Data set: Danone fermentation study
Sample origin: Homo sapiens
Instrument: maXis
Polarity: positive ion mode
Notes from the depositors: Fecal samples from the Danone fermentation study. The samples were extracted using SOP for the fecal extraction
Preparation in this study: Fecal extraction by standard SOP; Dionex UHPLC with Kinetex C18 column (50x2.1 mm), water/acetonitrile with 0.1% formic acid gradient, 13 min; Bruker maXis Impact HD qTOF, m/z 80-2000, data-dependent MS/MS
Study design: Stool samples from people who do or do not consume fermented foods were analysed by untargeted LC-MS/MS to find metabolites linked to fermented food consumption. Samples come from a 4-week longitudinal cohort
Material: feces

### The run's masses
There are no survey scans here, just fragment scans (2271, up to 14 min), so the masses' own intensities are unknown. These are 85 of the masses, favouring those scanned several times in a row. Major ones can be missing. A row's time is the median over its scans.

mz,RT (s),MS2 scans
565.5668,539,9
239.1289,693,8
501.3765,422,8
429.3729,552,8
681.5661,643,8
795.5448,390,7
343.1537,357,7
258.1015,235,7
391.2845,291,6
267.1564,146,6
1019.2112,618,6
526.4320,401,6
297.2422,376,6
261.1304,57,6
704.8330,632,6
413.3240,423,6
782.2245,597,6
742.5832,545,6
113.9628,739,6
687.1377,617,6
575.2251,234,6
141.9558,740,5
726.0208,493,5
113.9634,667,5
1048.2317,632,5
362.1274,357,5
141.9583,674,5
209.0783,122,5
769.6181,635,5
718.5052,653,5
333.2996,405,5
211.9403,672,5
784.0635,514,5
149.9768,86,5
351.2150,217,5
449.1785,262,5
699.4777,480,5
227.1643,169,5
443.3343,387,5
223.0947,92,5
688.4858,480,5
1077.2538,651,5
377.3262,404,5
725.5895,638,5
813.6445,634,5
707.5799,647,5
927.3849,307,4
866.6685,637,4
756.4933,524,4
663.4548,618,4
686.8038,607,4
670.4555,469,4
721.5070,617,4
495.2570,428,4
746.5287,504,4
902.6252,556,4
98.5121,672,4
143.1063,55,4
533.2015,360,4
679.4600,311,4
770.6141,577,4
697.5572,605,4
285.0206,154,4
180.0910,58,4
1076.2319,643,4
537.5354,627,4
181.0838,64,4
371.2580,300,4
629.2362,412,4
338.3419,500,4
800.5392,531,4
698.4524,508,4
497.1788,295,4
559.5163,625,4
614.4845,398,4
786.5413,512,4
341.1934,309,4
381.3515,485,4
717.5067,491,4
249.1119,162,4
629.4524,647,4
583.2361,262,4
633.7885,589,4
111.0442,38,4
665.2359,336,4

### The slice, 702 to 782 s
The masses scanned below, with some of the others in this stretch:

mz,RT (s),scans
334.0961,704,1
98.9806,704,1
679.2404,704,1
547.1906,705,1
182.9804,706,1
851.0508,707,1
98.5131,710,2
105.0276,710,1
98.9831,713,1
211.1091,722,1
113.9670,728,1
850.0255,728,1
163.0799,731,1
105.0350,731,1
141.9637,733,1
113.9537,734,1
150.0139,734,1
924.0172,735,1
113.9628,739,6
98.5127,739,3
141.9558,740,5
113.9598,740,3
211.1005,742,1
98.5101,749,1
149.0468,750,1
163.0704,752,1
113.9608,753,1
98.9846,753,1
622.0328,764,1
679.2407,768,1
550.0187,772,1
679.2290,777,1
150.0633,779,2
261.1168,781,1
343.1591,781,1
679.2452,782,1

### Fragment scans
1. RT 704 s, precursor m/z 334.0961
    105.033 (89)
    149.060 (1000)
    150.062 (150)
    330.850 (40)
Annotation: No confident match or formula.

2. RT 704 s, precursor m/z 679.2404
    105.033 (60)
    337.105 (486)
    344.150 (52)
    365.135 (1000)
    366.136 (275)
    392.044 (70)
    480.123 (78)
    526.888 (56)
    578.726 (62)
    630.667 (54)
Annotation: Tentative composition C35H35N8O5S+. A better scan would help confirm this.
Peak formulas, by exact mass:
392.044 C18H10N5O4S+
105.033 C7H5O+
Chance of each structure for C35H34N8O5S [M+H]+:
19% [C-]#[N+]C(=Cc1cc2c(s1)-c1ccc(N(C)CCOC(=O)NCc3ccc(COc4nc(N)nc5nc[nH]c45)cc3)cc1C2(C)C)C(=O)OC
5% COC(=O)C(C#N)=Cc1cc2c(s1)-c1ccc(N(C)CCOC(=O)NCc3ccc(COc4nc(N)nc5nc[nH]c45)cc3)cc1C2(C)C
76% other

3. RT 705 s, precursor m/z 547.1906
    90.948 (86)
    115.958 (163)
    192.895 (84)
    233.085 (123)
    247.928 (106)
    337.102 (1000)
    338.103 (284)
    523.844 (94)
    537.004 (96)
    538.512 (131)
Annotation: Tentative composition C30H31N2O6S+. A better scan would help confirm this.
Peak formulas, by exact mass:
233.085 C10H17O4S+
Chance of each structure for C30H30N2O6S [M+H]+:
14% CCOC(Cc1ccc(OCc2ccc(Sc3ccc(-c4cc(C(=O)NC)no4)cc3)cc2C)cc1)C(=O)O
86% other

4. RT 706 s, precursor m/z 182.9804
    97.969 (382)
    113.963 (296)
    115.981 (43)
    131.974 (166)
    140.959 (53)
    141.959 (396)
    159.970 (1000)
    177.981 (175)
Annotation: Reads as inorganic or metal-containing ion.

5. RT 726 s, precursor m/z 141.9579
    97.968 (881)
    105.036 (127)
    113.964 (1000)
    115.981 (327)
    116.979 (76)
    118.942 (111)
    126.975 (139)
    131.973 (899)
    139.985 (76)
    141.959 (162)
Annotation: Reads as inorganic or metal-containing ion.

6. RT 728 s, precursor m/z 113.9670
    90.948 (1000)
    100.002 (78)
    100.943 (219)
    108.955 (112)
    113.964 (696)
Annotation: Reads as inorganic or metal-containing ion. A better scan would help confirm this.

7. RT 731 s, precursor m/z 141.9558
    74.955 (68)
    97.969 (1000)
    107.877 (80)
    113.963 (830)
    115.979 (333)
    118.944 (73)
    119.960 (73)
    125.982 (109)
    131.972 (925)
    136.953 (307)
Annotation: Reads as inorganic or metal-containing ion.

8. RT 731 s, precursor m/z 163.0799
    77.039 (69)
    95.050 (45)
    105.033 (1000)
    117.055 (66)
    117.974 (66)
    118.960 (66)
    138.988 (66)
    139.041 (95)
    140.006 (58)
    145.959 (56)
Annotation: Unknown.

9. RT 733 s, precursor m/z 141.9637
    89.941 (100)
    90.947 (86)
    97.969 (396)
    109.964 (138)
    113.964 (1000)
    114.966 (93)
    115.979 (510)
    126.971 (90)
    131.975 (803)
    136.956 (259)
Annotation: Reads as inorganic or metal-containing ion.

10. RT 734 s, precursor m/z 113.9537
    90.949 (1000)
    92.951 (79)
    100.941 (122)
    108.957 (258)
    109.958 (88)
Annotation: Reads as inorganic or metal-containing ion.

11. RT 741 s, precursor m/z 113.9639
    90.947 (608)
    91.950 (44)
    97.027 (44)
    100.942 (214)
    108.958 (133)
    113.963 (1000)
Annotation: Reads as iron adduct ion (FeC2H4NO+).

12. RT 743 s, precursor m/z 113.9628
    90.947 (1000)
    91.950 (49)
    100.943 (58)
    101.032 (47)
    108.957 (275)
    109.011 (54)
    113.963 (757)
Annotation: Reads as inorganic or metal-containing ion.

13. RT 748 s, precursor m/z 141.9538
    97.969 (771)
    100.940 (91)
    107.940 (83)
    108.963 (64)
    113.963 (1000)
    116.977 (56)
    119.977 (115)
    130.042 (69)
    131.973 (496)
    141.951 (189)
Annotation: Reads as inorganic or metal-containing ion.

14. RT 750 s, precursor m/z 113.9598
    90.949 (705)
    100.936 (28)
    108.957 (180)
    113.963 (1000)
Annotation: Reads as inorganic or metal-containing ion. A better scan would help confirm this.

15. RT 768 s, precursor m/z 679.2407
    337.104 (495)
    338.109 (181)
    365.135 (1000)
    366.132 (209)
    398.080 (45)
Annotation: Tentative composition C35H35N8O5S+. A better scan would help confirm this.
Chance of each structure for C35H34N8O5S [M+H]+:
18% [C-]#[N+]C(=Cc1cc2c(s1)-c1ccc(N(C)CCOC(=O)NCc3ccc(COc4nc(N)nc5nc[nH]c45)cc3)cc1C2(C)C)C(=O)OC
9% COC(=O)C(C#N)=Cc1cc2c(s1)-c1ccc(N(C)CCOC(=O)NCc3ccc(COc4nc(N)nc5nc[nH]c45)cc3)cc1C2(C)C
73% other

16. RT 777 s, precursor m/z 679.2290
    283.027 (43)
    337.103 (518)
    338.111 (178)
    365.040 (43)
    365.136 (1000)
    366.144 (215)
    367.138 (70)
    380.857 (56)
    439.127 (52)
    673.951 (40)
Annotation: Ranked ion formulas (unconfirmed): C38H35N2O10+ 0.10.

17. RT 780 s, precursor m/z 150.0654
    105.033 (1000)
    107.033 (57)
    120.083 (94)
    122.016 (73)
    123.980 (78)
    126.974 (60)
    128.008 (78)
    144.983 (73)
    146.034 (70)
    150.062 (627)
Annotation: Composition C7H8N3O+; not identified further. A better scan would help confirm this.

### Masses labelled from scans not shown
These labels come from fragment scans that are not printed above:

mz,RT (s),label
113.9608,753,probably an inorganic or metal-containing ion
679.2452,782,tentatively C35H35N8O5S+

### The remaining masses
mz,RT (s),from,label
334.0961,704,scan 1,unlabelled
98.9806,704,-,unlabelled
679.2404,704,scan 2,tentatively C35H35N8O5S+
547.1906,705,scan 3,tentatively C30H31N2O6S+
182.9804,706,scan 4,probably an inorganic or metal-containing ion
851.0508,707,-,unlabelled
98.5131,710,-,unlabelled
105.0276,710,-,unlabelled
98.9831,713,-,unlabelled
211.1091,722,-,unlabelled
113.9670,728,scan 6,probably an inorganic or metal-containing ion
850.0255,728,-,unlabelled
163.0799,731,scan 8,unlabelled
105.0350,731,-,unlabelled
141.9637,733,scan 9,probably an inorganic or metal-containing ion
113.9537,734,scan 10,probably an inorganic or metal-containing ion
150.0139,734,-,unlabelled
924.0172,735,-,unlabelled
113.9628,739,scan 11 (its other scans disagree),probably an iron adduct ion
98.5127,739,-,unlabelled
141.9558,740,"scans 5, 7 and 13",probably an inorganic or metal-containing ion
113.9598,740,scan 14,probably an inorganic or metal-containing ion
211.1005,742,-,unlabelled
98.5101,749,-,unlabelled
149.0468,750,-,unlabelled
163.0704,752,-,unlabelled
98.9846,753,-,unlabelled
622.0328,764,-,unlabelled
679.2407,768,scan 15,tentatively C35H35N8O5S+
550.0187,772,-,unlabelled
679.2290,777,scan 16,unlabelled
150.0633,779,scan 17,probably C7H8N3O+
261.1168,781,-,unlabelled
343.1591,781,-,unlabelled